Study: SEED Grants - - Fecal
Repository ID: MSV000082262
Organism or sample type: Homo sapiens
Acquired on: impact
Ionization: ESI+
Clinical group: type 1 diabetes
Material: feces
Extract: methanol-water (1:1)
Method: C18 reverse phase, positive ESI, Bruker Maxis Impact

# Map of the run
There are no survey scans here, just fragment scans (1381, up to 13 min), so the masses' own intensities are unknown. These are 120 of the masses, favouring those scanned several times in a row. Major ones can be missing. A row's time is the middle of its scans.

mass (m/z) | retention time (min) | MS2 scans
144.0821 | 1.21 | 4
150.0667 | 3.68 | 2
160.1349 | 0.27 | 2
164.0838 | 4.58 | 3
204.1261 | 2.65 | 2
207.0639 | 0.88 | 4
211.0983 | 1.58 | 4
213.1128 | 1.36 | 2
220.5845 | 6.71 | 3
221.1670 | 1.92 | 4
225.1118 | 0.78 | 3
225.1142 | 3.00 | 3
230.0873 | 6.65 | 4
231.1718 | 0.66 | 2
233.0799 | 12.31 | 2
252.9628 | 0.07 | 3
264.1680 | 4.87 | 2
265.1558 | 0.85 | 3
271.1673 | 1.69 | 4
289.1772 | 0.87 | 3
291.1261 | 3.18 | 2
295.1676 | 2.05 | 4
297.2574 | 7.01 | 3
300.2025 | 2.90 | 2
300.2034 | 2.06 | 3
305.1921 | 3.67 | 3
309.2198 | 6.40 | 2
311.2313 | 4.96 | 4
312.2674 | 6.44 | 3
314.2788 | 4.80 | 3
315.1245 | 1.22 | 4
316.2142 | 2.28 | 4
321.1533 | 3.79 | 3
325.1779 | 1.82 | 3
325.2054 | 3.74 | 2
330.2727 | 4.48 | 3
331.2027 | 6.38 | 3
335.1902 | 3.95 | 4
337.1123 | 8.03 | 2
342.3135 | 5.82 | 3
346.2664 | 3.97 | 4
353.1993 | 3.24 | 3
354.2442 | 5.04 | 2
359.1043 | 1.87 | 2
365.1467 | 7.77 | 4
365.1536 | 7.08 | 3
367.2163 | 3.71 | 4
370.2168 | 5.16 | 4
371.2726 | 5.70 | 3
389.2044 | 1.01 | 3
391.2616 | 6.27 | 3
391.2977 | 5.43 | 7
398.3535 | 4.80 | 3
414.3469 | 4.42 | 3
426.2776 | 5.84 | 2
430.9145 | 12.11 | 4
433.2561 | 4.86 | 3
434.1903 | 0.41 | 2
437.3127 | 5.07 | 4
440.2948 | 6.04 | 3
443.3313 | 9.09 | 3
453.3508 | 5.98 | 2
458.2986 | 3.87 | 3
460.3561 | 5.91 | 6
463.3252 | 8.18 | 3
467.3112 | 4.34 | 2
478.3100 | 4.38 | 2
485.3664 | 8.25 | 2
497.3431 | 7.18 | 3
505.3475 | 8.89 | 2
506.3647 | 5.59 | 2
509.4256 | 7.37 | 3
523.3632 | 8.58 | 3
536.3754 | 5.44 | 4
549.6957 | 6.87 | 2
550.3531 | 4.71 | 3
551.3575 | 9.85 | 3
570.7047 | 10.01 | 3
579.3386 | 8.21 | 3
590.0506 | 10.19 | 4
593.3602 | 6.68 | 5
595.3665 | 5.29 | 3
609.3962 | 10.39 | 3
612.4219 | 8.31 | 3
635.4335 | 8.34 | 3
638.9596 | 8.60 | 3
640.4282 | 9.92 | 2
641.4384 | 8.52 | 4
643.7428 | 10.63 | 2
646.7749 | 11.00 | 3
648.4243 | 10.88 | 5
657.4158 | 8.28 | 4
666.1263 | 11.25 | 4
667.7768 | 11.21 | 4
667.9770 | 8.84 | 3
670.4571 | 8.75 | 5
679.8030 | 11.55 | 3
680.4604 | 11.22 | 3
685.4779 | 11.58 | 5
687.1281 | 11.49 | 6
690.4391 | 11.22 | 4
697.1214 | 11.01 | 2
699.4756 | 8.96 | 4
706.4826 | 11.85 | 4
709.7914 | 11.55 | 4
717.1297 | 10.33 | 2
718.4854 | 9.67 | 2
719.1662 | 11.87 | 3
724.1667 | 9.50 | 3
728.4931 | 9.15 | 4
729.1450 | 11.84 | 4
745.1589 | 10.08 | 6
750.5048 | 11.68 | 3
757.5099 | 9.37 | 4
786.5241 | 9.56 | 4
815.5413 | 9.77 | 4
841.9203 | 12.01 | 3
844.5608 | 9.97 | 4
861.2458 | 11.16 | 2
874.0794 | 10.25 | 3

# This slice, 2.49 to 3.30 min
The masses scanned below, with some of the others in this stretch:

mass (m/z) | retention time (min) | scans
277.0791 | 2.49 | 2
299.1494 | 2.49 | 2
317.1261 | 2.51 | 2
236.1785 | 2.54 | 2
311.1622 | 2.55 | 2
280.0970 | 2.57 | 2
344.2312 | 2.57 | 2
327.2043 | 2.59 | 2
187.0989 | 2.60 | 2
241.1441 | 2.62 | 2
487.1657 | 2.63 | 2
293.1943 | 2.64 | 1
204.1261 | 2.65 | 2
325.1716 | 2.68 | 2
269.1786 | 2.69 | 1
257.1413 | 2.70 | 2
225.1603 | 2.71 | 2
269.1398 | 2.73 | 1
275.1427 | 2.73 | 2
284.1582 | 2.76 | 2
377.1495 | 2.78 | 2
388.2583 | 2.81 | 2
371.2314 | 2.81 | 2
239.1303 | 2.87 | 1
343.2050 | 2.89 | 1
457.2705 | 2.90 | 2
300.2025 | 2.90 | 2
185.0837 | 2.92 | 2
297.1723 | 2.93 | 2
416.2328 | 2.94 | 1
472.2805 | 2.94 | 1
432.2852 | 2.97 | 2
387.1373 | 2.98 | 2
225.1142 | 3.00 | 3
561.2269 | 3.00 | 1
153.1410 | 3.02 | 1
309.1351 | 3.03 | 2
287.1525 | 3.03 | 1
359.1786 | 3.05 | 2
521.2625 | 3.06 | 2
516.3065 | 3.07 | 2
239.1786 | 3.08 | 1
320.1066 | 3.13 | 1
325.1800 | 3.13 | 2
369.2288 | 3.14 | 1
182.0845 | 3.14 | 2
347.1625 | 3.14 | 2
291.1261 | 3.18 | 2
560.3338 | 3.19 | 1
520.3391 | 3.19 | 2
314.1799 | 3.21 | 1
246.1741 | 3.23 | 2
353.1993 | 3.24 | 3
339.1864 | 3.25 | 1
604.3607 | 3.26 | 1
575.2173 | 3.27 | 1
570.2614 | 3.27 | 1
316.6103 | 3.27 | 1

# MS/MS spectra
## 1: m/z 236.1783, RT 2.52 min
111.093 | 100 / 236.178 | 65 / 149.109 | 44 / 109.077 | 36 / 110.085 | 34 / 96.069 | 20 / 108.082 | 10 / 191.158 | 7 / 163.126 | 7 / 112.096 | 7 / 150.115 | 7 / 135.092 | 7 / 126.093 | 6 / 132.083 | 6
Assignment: Candidate ion formulas, none certain: C13H22N3O+ 0.54. Top candidate: [M+H]+ of C13H21N3O. If C13H22N3O+: peaks explained: 149.109 C9H13N2+, 135.092 C8H11N2+, 132.083 C9H10N+, 126.093 C7H12NO+, 111.093 C6H11N2+, 109.077 C6H9N2+, 108.082 C7H10N+.

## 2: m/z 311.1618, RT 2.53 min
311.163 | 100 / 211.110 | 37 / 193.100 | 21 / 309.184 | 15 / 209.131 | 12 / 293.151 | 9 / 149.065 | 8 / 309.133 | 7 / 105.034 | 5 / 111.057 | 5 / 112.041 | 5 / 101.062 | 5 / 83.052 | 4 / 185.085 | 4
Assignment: Neutral losses: H2O to 293.151. Fragments with one fitting formula: 112.041 C5H6NO2+.

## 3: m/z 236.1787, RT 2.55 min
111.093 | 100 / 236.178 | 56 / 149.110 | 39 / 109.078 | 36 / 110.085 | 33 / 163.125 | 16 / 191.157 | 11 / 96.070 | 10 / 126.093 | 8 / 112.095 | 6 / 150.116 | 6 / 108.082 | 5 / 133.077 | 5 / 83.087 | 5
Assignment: Neutral losses: CH3NO to 191.157. Fragments with one fitting formula: 109.078 C6H9N2+, 83.087 C6H11+. Candidate ion formulas, none certain: C13H22N3O+ 0.46.

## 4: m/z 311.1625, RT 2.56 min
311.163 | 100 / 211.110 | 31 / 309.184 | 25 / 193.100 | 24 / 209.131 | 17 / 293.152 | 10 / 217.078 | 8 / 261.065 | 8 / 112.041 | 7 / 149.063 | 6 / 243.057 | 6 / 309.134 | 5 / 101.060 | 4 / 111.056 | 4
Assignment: Tentative composition C15H23N2O5+. Confidence 0.59.
Peak formulas, by exact mass:
311.163 precursor
293.152 C15H21N2O4+
211.110 C10H15N2O3+
209.131 C11H17N2O2+
193.100 C10H13N2O2+
112.041 C5H6NO2+
111.056 C5H7N2O+
101.060 C5H9O2+

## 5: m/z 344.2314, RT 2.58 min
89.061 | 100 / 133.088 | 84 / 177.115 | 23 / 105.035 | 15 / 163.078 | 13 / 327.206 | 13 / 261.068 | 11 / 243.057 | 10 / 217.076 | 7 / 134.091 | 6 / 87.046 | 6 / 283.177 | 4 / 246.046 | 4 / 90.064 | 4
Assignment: [M+NH4]+ of C14H30O8; best candidate, uncertain: heptaethylene glycol, OCCOCCOCCOCCOCCOCCOCCO. A better scan would help confirm this. Confidence 0.70.
Peak formulas, by exact mass:
327.206 C14H31O8+
283.177 C12H27O7+
177.115 C8H17O4+
163.078 C10H11O2+
133.088 C6H13O3+
105.035 C7H5O+
89.061 C4H9O2+
87.046 C4H7O2+
Candidates for C14H30O8 [M+NH4]+, with the chance of each:
heptaethylene glycol, OCCOCCOCCOCCOCCOCCOCCO (70%)
none of these (30%)

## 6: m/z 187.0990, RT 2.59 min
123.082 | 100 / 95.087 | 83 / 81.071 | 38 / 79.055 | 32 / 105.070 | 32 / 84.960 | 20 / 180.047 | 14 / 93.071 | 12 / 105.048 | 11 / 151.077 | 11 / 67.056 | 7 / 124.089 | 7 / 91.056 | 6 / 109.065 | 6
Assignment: Ion C9H15O4+, likely [M+H]+ of C9H14O4; structure open. A better scan would help confirm this. Confidence 0.90.
Peak formulas, by exact mass:
151.077 C9H11O2+
123.082 C8H11O+
109.065 C7H9O+
105.070 C8H9+
95.087 C7H11+
93.071 C7H9+
91.056 C7H7+
81.071 C6H9+
79.055 C6H7+
67.056 C5H7+

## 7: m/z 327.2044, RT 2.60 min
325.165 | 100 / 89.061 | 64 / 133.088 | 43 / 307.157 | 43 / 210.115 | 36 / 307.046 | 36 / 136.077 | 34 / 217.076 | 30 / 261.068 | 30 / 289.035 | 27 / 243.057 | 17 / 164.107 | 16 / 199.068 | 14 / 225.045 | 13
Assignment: Appears at about the same time as scan 5, and the two masses fit one molecule, C14H30O8, as [M+NH4]+ there and [M+H]+ here. That would make the ion C14H31O8+.

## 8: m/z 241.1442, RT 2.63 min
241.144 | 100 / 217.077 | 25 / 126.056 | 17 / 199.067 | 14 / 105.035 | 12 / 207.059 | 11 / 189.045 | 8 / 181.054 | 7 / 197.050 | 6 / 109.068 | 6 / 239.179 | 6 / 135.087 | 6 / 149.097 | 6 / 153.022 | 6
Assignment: No annotation.

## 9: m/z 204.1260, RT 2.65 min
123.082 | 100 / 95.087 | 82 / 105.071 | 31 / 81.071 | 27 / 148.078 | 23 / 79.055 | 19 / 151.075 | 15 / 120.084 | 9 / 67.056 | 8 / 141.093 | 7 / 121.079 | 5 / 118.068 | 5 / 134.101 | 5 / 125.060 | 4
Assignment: Comes out with scan 6, and together they fit one molecule, C9H14O4, as [M+H]+ there and [M+NH4]+ here. The ion is then C9H18NO4+.
Peak formulas, by exact mass:
151.075 C9H11O2+
141.093 C8H13O2+
125.060 C7H9O2+
123.082 C8H11O+
105.071 C8H9+
95.087 C7H11+
81.071 C6H9+
79.055 C6H7+
67.056 C5H7+

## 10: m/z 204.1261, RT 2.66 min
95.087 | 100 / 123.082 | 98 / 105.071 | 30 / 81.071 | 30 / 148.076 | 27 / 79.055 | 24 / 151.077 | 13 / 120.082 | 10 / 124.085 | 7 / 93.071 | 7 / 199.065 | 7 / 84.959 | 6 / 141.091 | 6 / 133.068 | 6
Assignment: Comes out with scan 6, and the two masses fit one molecule, C9H14O4, as [M+H]+ there and [M+NH4]+ here. Without that clue: Unknown.

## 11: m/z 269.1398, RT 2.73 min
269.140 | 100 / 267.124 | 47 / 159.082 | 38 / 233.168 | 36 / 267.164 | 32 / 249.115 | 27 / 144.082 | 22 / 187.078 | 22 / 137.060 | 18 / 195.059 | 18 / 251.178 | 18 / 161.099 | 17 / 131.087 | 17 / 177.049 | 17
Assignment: Tentative composition C14H21O5+. This ion alone may not settle the call.

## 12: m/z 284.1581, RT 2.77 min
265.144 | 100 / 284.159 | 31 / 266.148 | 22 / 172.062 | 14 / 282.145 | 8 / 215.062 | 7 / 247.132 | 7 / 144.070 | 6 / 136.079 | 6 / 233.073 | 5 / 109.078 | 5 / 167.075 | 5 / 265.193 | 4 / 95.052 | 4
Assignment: Candidate ion formulas, none certain: C11H23N3NaO4+ 0.08.

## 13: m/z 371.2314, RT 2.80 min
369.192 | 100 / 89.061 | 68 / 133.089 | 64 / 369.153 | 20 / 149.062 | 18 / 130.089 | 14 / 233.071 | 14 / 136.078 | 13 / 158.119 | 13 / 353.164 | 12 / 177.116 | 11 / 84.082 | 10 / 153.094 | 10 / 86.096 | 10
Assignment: Fragments with one fitting formula: 89.061 C4H9O2+, 86.096 C5H12N+, 84.082 C5H10N+.

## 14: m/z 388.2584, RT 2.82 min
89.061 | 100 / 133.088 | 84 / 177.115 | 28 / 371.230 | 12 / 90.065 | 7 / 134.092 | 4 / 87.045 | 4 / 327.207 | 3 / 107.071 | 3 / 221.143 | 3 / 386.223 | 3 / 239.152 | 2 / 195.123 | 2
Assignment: Octaethylene glycol, OCCOCCOCCOCCOCCOCCOCCOCCO; C16H34O9, [M+NH4]+. No standard was run. Confidence 0.93.
Peak formulas, by exact mass:
371.230 C16H35O9+
177.115 C8H17O4+
133.088 C6H13O3+
89.061 C4H9O2+
87.045 C4H7O2+
Candidates for C16H34O9 [M+NH4]+, with the chance of each:
Octaethylene glycol, OCCOCCOCCOCCOCCOCCOCCOCCO (93%)
none of these (7%)

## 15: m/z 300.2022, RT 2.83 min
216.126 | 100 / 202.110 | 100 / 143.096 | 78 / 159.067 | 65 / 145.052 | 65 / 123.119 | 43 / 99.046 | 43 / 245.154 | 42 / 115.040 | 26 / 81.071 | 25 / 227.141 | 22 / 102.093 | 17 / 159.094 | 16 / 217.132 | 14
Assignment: Fragments with one fitting formula: 123.119 C9H15+, 81.071 C6H9+.

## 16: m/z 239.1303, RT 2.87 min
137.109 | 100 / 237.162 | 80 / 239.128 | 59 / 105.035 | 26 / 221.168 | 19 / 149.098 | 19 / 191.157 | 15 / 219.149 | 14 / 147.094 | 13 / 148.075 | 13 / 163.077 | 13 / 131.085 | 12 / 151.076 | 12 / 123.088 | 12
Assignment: Fragments with one fitting formula: 137.109 C8H13N2+.

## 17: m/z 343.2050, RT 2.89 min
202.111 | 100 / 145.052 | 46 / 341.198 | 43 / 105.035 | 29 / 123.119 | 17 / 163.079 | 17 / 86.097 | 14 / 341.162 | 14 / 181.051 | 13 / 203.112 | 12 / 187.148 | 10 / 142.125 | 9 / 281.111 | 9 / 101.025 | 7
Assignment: Fragments with one fitting formula: 123.119 C9H15+, 86.097 C5H12N+.

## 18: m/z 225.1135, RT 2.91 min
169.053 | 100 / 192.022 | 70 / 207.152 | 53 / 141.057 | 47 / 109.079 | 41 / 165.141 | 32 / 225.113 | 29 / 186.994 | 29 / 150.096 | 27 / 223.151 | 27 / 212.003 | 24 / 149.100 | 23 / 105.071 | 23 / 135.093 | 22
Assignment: Neutral losses: C4H8 to 169.053. Fragments with one fitting formula: 109.079 C6H9N2+.

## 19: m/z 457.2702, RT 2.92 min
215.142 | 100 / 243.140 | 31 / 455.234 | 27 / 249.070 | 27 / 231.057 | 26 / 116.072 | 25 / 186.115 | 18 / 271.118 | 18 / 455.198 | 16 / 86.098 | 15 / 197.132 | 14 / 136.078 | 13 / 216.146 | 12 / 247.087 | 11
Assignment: Ion C21H37N4O7+, likely [M+H]+ of C21H36N4O7; structure open. A better scan would help confirm this. Confidence 0.82.
Peak formulas, by exact mass:
271.118 C13H19O6+
243.140 C16H19O2+
215.142 C10H19N2O3+
197.132 C10H17N2O2+
186.115 C9H16NO3+
136.078 C8H10NO+
116.072 C5H10NO2+
86.098 C5H12N+
Candidates for C21H36N4O7 [M+H]+, with the chance of each:
CCC(C)C(NC(=O)C(N)CCC(=O)O)C(=O)NC(C(=O)N1CCCC1C(=O)O)C(C)C (in silico) (6%)
CC(C)CC(NC(=O)C(N)CCC(=O)O)C(=O)NC(C(=O)N1CCCC1C(=O)O)C(C)C (in silico) (5%)
none of these (89%)

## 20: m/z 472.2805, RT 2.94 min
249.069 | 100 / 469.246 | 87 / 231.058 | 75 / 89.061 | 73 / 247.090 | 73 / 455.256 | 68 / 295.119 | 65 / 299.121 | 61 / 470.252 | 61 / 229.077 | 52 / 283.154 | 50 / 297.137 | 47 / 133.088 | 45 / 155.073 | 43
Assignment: Tentative composition C20H42NO11+. A better scan would help confirm this.

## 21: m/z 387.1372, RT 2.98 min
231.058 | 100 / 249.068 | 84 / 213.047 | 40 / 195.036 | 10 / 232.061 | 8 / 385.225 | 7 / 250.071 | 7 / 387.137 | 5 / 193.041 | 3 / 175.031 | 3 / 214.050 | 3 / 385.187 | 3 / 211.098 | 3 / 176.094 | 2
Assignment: Reads as metal adduct ion. Confidence 0.60.

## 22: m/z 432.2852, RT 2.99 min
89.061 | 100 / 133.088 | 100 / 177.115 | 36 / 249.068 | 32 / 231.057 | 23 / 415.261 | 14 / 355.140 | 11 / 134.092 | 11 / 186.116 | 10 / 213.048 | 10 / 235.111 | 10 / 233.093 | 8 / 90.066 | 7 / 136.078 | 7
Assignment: [M+NH4]+ of C18H38O10, probably Nonaethylene glycol, OCCOCCOCCOCCOCCOCCOCCOCCOCCO. Confidence 0.84.
Peak formulas, by exact mass:
415.261 C18H39O10+
186.116 C9H16NO3+
177.115 C8H17O4+
133.088 C6H13O3+
89.061 C4H9O2+
Candidates for C18H38O10 [M+NH4]+, with the chance of each:
Nonaethylene glycol, OCCOCCOCCOCCOCCOCCOCCOCCOCCO (84%)
none of these (16%)

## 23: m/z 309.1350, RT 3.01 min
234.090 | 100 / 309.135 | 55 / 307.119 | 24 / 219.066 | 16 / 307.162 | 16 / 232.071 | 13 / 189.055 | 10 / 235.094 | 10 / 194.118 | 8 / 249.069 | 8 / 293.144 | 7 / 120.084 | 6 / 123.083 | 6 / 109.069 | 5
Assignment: Fragments with one fitting formula: 123.083 C8H11O+.

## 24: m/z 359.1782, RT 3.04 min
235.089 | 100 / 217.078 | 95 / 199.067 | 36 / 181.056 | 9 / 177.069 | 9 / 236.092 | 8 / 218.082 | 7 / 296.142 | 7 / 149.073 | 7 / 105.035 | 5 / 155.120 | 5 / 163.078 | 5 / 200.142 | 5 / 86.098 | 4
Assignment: Candidate ion formulas, none certain: C20H24FN2O3+ 0.37; C15H27N4O4S+ 0.12.

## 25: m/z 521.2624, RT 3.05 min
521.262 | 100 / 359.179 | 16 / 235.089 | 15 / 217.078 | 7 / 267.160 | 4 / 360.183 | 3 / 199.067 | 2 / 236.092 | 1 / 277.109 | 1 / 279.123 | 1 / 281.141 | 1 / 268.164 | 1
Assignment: Ion formula C22H42NaO12+; adduct and structure open. This ion alone may not settle the call.

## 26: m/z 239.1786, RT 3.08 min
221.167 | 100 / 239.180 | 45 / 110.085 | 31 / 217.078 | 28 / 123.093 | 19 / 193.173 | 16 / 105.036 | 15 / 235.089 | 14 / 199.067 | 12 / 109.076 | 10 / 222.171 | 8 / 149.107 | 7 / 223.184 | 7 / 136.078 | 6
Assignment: Ion C13H23N2O2+, likely [M+H]+ of C13H22N2O2; structure open. Confidence 0.89.
Peak formulas, by exact mass:
239.180 precursor
221.167 C13H21N2O+
193.173 C12H21N2+
149.107 C9H13N2+
136.078 C8H10NO+
123.093 C7H11N2+
109.076 C6H9N2+

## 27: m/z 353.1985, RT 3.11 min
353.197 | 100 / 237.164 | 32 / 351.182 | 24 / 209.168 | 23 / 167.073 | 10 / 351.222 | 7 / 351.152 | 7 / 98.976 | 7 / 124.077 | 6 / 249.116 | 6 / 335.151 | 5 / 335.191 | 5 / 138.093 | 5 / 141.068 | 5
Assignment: Neutral losses: H2O to 335.191. Candidate ion formulas, none certain: C19H30ClN2O2+ 0.09.

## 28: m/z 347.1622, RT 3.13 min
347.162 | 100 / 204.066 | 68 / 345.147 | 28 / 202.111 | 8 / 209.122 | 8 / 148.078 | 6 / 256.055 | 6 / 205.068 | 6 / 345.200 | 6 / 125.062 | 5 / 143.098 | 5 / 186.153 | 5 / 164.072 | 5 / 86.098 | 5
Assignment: Fragments with one fitting formula: 86.098 C5H12N+. Candidate ion formulas, none certain: C18H23N2O5+ 0.41.

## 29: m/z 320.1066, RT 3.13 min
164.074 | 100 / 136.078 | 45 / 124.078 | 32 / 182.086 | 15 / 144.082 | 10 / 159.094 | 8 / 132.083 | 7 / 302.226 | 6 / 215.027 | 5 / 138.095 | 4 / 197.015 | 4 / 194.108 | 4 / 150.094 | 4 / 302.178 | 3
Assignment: Candidate ion formulas, none certain: C15H18N3O3S+ 0.74. Top candidate: [M+H]+ of C15H17N3O3S. If C15H18N3O3S+: assigned product ions: 215.027 C11H7N2OS+, 159.094 C10H11N2+, 144.082 C10H10N+, 136.078 C8H10NO+, 132.083 C9H10N+, 124.078 C7H10NO+.

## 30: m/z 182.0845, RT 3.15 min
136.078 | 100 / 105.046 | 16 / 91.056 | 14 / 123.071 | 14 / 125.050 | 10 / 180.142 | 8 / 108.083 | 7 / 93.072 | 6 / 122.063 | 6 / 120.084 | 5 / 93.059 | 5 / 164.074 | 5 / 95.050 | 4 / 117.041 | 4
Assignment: Fragments with one fitting formula: 108.083 C7H10N+, 93.072 C7H9+.

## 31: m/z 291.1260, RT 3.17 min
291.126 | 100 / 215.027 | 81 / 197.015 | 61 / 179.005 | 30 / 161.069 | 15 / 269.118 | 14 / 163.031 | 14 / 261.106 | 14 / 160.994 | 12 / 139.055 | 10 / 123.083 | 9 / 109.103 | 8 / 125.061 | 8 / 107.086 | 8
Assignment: Fragments with one fitting formula: 109.103 C8H13+.

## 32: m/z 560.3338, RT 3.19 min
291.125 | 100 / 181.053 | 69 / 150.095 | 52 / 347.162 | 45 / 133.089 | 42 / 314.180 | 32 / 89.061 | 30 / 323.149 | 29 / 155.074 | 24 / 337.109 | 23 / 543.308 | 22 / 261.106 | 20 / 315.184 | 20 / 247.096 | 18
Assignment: Tentative composition C24H50NO13+. A better scan would help confirm this. Confidence 0.74.
Peak formulas, by exact mass:
543.308 C24H47O13+
347.162 C12H27O11+
314.180 C12H28NO8+
291.125 C16H19O5+
247.096 C14H15O4+
181.053 C9H9O4+
133.089 C6H13O3+
89.061 C4H9O2+

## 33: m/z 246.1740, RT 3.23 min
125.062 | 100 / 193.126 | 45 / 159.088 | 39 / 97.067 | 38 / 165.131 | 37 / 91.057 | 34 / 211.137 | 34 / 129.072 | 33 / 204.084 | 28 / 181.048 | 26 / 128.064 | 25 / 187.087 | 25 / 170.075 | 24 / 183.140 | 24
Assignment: Neutral losses: H2O + NH3 to 211.137.

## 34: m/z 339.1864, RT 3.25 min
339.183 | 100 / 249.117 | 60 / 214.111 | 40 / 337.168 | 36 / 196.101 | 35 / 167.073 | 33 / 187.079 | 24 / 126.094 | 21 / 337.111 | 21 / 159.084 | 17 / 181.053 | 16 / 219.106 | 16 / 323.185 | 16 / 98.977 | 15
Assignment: Fragments with one fitting formula: 126.094 C7H12NO+.

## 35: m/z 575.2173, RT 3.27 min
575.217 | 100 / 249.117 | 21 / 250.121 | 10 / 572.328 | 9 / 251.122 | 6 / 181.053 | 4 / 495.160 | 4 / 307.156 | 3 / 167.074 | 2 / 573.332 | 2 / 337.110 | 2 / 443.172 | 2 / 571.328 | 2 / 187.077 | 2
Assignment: [M+Na]+ of C27H36O12; probably Lyoniside, COc1cc(C2c3c(cc(OC)c(O)c3OC)CC(CO)C2COC2OCC(O)C(O)C2O)cc(OC)c1O or a near isomer. A better scan would help confirm this. Confidence 0.71.
Peak formulas, by exact mass:
575.217 precursor
495.160 C23H27O12+
443.172 C22H28NaO8+
249.117 C14H17O4+
187.077 C12H11O2+
181.053 C9H9O4+
Candidates for C27H36O12 [M+Na]+, with the chance of each:
Lyoniside, COc1cc(C2c3c(cc(OC)c(O)c3OC)CC(CO)C2COC2OCC(O)C(O)C2O)cc(OC)c1O (21%)
COc1cc(C2c3c(cc(OC)c(OC4OCC(O)C(O)C4O)c3OC)CC(CO)C2CO)cc(OC)c1O (4%)
none of these (75%)

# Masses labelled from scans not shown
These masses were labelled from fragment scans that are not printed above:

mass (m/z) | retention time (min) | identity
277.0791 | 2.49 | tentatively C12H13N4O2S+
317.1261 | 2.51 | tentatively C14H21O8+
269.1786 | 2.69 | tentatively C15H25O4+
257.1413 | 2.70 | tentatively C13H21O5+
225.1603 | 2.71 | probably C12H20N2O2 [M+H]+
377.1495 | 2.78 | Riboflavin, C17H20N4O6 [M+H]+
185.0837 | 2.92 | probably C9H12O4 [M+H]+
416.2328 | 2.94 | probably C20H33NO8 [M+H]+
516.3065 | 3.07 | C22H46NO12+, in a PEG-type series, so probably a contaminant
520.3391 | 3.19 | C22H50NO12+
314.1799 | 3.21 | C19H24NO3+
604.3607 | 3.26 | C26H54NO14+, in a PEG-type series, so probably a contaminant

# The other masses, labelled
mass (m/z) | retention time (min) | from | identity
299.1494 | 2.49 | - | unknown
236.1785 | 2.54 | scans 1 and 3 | unknown
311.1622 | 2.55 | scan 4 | tentatively C15H23N2O5+
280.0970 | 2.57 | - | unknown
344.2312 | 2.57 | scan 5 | tentatively heptaethylene glycol, C14H30O8 [M+NH4]+, usually a lab contaminant
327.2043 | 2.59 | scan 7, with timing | probably [M+H]+ of the molecule that gives 344.2312 (tentatively heptaethylene glycol), usually a lab contaminant
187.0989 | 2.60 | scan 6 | probably C9H14O4 [M+H]+
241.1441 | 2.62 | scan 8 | unknown
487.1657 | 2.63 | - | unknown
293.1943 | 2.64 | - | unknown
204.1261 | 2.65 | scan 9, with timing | probably [M+NH4]+ of the molecule that gives 187.0989 (C9H14O4)
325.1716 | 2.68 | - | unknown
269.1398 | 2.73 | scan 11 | tentatively C14H21O5+
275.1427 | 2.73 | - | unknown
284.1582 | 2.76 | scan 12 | unknown
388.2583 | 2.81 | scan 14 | Octaethylene glycol, C16H34O9 [M+NH4]+, usually a lab contaminant
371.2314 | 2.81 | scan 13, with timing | probably [M+H]+ of the molecule that gives 388.2583 (Octaethylene glycol), usually a lab contaminant
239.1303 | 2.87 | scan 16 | unknown
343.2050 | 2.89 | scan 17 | unknown
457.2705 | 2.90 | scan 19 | probably C21H36N4O7 [M+H]+
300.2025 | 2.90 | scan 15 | unknown
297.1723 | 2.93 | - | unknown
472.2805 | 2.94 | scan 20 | tentatively C20H42NO11+, in a PEG-type series, so probably a contaminant
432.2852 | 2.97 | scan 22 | likely Nonaethylene glycol, C18H38O10 [M+NH4]+, usually a lab contaminant
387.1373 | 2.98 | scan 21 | probably a metal adduct ion
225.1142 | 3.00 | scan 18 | unknown
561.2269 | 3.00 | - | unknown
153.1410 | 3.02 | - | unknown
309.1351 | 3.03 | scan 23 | unknown
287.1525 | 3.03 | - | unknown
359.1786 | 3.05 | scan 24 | unknown
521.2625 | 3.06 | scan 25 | probably C22H42NaO12+
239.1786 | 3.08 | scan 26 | probably C13H22N2O2 [M+H]+
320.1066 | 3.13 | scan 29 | unknown
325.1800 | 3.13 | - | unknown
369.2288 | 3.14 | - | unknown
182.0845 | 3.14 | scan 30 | unknown
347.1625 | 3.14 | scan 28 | unknown
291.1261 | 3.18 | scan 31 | unknown
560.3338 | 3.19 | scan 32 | tentatively C24H50NO13+, in a PEG-type series, so probably a contaminant
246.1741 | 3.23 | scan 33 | unknown
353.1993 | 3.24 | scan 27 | unknown
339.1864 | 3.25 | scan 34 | unknown
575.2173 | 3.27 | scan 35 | likely Lyoniside or an isomer, C27H36O12 [M+Na]+
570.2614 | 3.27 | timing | probably [M+NH4]+ of the molecule that gives 575.2173 (likely Lyoniside or an isomer)
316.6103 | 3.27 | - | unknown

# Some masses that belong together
- At 2.57 min, 2 masses probably come from one molecule, tentatively heptaethylene glycol (C14H30O8), usually a lab contaminant: 344.2312 [M+NH4]+ and 327.2043 [M+H]+.
- At 2.60 min, 2 masses probably come from one molecule, C9H14O4: 187.0989 [M+H]+ and 204.1261 [M+NH4]+.
- At 2.81 min, 2 masses probably come from one molecule, Octaethylene glycol (C16H34O9), usually a lab contaminant: 388.2583 [M+NH4]+ and 371.2314 [M+H]+.
- At 3.27 min, 2 masses probably come from one molecule, likely Lyoniside or an isomer (C27H36O12): 575.2173 [M+Na]+ and 570.2614 [M+NH4]+.